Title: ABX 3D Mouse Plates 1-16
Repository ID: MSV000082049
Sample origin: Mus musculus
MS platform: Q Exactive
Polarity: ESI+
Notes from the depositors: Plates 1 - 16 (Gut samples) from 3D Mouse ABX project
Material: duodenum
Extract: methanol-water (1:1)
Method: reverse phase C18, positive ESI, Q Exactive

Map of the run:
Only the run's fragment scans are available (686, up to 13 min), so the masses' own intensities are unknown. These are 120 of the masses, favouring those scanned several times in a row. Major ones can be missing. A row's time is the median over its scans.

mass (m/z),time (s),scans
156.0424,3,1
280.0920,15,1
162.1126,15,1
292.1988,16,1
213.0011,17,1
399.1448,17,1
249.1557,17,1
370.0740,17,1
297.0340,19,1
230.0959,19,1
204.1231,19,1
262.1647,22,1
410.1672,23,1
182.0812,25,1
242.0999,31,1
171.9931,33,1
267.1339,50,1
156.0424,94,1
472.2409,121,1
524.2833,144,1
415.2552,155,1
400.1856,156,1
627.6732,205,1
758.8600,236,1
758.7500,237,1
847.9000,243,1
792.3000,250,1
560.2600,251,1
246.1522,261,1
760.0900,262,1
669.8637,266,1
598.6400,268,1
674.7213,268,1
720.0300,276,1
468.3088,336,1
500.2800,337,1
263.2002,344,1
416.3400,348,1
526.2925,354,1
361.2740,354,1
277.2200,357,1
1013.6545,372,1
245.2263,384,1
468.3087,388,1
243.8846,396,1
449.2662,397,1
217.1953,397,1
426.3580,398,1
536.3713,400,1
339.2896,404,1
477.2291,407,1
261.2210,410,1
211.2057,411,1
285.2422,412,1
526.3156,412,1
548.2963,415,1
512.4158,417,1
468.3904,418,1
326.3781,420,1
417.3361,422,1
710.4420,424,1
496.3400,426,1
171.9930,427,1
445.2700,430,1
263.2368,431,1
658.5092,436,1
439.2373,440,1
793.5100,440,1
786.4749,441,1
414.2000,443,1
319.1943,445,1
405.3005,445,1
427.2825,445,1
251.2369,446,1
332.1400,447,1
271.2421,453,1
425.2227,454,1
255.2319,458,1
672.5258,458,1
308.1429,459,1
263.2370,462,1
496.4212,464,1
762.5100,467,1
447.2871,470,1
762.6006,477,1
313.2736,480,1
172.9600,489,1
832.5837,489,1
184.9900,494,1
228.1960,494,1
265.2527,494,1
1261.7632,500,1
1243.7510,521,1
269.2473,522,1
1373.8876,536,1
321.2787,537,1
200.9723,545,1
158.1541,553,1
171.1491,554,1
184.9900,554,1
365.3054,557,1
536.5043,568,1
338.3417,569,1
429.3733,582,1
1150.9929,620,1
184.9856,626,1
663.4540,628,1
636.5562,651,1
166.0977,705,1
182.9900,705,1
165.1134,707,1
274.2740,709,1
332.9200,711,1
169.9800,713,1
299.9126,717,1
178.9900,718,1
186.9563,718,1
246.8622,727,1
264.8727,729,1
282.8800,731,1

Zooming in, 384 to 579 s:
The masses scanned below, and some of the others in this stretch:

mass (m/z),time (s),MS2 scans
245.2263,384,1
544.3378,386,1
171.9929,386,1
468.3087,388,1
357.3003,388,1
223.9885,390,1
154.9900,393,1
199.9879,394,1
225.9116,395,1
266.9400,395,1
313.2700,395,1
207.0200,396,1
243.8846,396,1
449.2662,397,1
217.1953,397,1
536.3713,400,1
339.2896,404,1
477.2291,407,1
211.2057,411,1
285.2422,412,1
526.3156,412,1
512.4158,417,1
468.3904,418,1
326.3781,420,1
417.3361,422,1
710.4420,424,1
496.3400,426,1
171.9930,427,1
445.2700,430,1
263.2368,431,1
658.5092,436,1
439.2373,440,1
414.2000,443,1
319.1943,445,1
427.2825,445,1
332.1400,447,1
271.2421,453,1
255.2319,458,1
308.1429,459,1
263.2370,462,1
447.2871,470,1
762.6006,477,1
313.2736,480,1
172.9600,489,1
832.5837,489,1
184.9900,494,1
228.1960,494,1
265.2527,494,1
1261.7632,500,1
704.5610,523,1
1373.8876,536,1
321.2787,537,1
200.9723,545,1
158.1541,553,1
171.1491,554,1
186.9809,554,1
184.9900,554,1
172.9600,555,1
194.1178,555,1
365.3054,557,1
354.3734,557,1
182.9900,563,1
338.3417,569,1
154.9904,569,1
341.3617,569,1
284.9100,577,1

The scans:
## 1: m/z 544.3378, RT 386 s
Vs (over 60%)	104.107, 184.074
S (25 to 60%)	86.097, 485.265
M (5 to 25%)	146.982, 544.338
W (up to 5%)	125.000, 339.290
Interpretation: Tentatively the lipid LPC 20:4 (C28H50NO7P, [M+H]+). Confidence 0.60.
Annotated peaks: 544.338 precursor; 485.265 C25H42O7P+ (loss of C3H9N); 184.074 C5H15NO4P+; 104.107 C5H14NO+; 86.097 C5H12N+

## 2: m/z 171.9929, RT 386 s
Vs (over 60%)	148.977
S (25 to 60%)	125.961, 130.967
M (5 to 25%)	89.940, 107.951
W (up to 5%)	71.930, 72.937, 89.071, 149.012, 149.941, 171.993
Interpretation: Likely inorganic or metal-containing ion. Confidence 0.80.

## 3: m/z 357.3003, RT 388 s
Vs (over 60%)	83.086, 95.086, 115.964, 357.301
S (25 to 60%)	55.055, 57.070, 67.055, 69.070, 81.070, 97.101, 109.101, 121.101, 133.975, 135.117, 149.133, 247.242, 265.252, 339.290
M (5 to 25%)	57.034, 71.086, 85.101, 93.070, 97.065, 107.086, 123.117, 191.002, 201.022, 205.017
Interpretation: Likely the lipid MG 18:1 (C21H40O4, [M+H]+). Confidence 0.88.
Annotated peaks: 357.301 precursor; 339.290 C21H39O3+ (loss of H2O); 265.252 C18H33O+ (loss of C3H8O3); 247.242 C18H31+; 149.133 C11H17+; 135.117 C10H15+; 123.117 C9H15+; 121.101 C9H13+; 109.101 C8H13+; 107.086 C8H11+; 97.101 C7H13+; 97.065 C6H9O+; 95.086 C7H11+; 93.070 C7H9+; 85.101 C6H13+; 83.086 C6H11+; 81.070 C6H9+; 71.086 C5H11+; 69.070 C5H9+; 67.055 C5H7+; 57.070 C4H9+; 57.034 C3H5O+; 55.055 C4H7+

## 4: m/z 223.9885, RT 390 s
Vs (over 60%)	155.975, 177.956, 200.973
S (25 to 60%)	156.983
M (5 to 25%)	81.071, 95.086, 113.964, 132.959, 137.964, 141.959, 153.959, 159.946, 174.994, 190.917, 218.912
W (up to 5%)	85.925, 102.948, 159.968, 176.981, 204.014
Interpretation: Likely inorganic or metal-containing ion. Confidence 0.80.

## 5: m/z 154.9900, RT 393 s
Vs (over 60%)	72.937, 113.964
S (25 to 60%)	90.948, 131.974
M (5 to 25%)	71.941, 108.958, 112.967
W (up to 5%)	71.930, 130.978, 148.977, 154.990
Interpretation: Likely inorganic or metal-containing ion. Confidence 0.80.

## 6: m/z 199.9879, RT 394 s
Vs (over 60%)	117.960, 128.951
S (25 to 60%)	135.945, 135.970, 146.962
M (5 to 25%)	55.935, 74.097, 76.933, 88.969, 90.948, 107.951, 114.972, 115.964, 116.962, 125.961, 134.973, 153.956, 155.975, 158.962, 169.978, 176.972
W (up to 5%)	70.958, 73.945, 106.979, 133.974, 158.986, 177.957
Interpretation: Likely inorganic or metal-containing ion. Confidence 0.80.

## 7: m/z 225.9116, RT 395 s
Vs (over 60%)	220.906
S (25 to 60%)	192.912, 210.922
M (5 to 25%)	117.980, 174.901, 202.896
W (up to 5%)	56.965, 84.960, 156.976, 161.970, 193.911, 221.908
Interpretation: Likely inorganic or metal-containing ion. Confidence 0.80.

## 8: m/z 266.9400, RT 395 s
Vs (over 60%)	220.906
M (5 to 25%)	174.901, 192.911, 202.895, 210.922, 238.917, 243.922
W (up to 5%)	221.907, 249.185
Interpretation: Likely inorganic or metal-containing ion. Confidence 0.80.

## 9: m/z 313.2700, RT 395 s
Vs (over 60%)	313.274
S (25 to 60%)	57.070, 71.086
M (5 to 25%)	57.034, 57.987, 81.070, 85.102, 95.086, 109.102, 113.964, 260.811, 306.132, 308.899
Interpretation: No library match. No confident formula. Low-mass fragments fit 109.102 C8H13+, 95.086 C7H11+, 85.102 C6H13+, 81.070 C6H9+, 71.086 C5H11+, 57.070 C4H9+, 57.034 C3H5O+.

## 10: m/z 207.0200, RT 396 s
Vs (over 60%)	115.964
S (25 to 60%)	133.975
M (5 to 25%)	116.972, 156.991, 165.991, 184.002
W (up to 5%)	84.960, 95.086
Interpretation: Likely inorganic or metal-containing ion. A better scan would help confirm this. Confidence 0.78.

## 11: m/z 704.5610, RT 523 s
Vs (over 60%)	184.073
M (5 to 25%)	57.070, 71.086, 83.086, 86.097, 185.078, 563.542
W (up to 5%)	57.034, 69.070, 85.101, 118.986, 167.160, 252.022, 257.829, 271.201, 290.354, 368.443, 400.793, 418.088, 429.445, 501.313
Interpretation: Best ion formula, uncertain: C39H79NO7P+. Confidence 0.79. Likely class: Glycerophospholipids.
Annotated peaks: 563.542 C37H71O3+ (loss of C2H8NO4P); 184.073 C5H15NO4P+; 86.097 C5H12N+; 83.086 C6H11+; 71.086 C5H11+; 57.070 C4H9+; 57.034 C3H5O+

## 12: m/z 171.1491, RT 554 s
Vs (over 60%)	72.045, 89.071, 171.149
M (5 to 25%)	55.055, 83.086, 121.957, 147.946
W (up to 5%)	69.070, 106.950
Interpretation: Ion C9H19N2O+, likely [M+H]+ of C9H18N2O; structure open. Confidence 0.89.
Candidates for C9H18N2O [M+H]+, with the chance of each: 3-Cyclohexyl-1,1-dimethylurea, CN(C)C(=O)NC1CCCCC1: 0.28; other: 0.72
Annotated peaks: 171.149 precursor; 89.071 C3H9N2O+ (loss of C6H10); 83.086 C6H11+ (loss of C3H8N2O); 72.045 C3H6NO+ (loss of C6H13N); 69.070 C5H9+ (loss of C4H10N2O); 55.055 C4H7+ (loss of C5H12N2O)

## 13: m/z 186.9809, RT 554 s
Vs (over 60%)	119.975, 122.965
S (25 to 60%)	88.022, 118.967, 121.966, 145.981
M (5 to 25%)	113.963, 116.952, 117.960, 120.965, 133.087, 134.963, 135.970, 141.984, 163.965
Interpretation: Likely inorganic or metal-containing ion. Confidence 0.80.

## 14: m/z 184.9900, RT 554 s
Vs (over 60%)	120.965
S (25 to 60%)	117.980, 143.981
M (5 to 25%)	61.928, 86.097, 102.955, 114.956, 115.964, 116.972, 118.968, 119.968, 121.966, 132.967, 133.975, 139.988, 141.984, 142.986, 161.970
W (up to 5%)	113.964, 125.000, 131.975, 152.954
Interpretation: Likely inorganic or metal-containing ion. Confidence 0.80.

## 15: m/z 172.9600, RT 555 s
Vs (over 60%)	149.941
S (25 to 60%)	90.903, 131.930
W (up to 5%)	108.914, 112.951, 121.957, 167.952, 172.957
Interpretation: Likely inorganic or metal-containing ion. Confidence 0.80.

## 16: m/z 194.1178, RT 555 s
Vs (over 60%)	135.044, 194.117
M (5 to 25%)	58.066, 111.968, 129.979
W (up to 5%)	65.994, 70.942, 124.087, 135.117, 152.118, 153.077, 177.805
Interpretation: Ion C11H16NO2+, likely [M+H]+ of C11H15NO2; structure open. A better scan would help confirm this. Confidence 0.90.
Annotated peaks: 194.117 precursor; 135.044 C8H7O2+ (loss of C3H9N); 58.066 C3H8N+ (loss of C8H8O2)

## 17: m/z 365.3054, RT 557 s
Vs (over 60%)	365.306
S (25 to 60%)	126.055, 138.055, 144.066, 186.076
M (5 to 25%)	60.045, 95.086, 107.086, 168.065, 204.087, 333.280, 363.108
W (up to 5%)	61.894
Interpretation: Best ion formula, uncertain: C23H41O3+. A better scan would help confirm this. Much of the strong signal is not assigned to this ion.

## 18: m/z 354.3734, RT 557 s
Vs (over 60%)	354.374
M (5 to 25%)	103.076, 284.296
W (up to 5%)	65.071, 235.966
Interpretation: Best ion formula, uncertain: C23H48NO+.

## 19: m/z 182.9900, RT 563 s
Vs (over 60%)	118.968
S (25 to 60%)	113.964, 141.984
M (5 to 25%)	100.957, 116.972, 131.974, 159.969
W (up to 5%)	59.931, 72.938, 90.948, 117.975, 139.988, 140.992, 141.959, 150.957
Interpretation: Likely inorganic or metal-containing ion. Confidence 0.80.

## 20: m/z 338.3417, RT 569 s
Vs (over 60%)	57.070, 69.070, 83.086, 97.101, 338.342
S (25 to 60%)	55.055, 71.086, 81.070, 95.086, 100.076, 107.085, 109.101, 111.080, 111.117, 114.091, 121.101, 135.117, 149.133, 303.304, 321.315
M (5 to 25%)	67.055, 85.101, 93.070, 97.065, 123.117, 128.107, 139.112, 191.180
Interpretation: Ion C22H44NO+, likely [M+H]+ of C22H43NO; structure open. Confidence 0.95. Likely class: Fatty Acyls.
Annotated peaks: 338.342 precursor; 321.315 C22H41O+ (loss of NH3); 303.304 C22H39+ (loss of H2O + NH3); 149.133 C11H17+; 139.112 C9H15O+ (loss of C13H29N); 135.117 C10H15+; 128.107 C7H14NO+; 123.117 C9H15+; 121.101 C9H13+; 114.091 C6H12NO+; 111.117 C8H15+; 111.080 C7H11O+; 109.101 C8H13+; 107.085 C8H11+; 100.076 C5H10NO+; 97.101 C7H13+; 97.065 C6H9O+; 95.086 C7H11+; 93.070 C7H9+; 85.101 C6H13+; 83.086 C6H11+; 81.070 C6H9+; 71.086 C5H11+; 69.070 C5H9+; 67.055 C5H7+; 57.070 C4H9+; 55.055 C4H7+

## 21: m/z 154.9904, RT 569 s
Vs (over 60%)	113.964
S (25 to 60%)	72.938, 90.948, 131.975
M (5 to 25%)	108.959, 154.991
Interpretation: Likely inorganic or metal-containing ion. Confidence 0.80.

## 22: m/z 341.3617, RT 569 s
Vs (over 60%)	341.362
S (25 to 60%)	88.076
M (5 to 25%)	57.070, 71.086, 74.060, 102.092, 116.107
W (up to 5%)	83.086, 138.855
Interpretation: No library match. No confident formula. Low-mass fragments fit 116.107 C6H14NO+, 102.092 C5H12NO+, 88.076 C4H10NO+, 83.086 C6H11+, 74.060 C3H8NO+, 71.086 C5H11+, 57.070 C4H9+.

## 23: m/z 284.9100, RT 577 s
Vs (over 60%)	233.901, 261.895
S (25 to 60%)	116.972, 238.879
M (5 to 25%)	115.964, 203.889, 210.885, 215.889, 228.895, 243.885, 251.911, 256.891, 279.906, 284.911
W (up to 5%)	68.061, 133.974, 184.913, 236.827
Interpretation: Likely inorganic or metal-containing ion. Confidence 0.80.

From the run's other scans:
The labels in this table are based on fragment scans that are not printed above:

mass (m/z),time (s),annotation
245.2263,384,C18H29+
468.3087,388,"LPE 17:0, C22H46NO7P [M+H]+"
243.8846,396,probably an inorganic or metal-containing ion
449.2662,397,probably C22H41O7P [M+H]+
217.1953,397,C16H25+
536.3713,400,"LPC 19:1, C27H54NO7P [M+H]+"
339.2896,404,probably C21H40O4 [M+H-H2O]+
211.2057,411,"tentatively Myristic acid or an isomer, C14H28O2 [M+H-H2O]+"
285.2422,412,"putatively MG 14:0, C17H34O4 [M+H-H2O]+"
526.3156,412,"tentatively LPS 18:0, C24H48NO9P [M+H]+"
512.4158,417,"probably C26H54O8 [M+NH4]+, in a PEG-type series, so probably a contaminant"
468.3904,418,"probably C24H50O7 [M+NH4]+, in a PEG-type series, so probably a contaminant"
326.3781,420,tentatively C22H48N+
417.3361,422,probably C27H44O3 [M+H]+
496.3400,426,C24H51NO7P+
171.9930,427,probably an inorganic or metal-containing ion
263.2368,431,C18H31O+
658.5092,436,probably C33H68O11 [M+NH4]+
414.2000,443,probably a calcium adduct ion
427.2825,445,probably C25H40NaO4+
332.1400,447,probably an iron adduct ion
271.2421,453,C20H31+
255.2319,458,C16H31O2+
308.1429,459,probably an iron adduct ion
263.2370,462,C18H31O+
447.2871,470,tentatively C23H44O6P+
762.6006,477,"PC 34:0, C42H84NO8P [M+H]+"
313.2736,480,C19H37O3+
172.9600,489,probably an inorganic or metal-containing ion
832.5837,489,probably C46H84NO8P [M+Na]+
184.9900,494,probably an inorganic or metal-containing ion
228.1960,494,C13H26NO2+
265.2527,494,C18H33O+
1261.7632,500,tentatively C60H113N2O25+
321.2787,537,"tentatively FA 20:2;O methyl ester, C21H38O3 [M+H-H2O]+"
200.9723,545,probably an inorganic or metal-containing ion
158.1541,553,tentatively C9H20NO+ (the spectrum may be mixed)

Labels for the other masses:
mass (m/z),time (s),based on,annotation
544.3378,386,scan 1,"tentatively LPC 20:4, C28H50NO7P [M+H]+"
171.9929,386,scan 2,probably an inorganic or metal-containing ion
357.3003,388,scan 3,"likely MG 18:1, C21H40O4 [M+H]+"
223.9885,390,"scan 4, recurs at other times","probably an inorganic or metal-containing ion (perhaps background, or a peak's tail)"
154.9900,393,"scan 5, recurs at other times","probably an inorganic or metal-containing ion (perhaps background, or a peak's tail)"
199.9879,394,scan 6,probably an inorganic or metal-containing ion
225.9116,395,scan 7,probably an inorganic or metal-containing ion
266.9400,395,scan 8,probably an inorganic or metal-containing ion
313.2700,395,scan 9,unlabelled
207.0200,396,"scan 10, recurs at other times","probably an inorganic or metal-containing ion (perhaps background, or a peak's tail)"
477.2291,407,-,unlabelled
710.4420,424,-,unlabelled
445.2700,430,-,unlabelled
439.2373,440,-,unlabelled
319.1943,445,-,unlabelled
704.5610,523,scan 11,tentatively C39H79NO7P+
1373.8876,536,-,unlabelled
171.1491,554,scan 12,probably C9H18N2O [M+H]+
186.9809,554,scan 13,probably an inorganic or metal-containing ion
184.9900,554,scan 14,probably an inorganic or metal-containing ion
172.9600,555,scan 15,probably an inorganic or metal-containing ion
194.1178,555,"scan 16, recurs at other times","probably C11H15NO2 [M+H]+ (perhaps background, or a peak's tail)"
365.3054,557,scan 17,tentatively C23H41O3+ (the spectrum may be mixed)
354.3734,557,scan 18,tentatively C23H48NO+
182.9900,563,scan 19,probably an inorganic or metal-containing ion
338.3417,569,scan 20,probably C22H43NO [M+H]+
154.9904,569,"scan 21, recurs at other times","probably an inorganic or metal-containing ion (perhaps background, or a peak's tail)"
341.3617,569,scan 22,unlabelled
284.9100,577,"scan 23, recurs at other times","probably an inorganic or metal-containing ion (perhaps background, or a peak's tail)"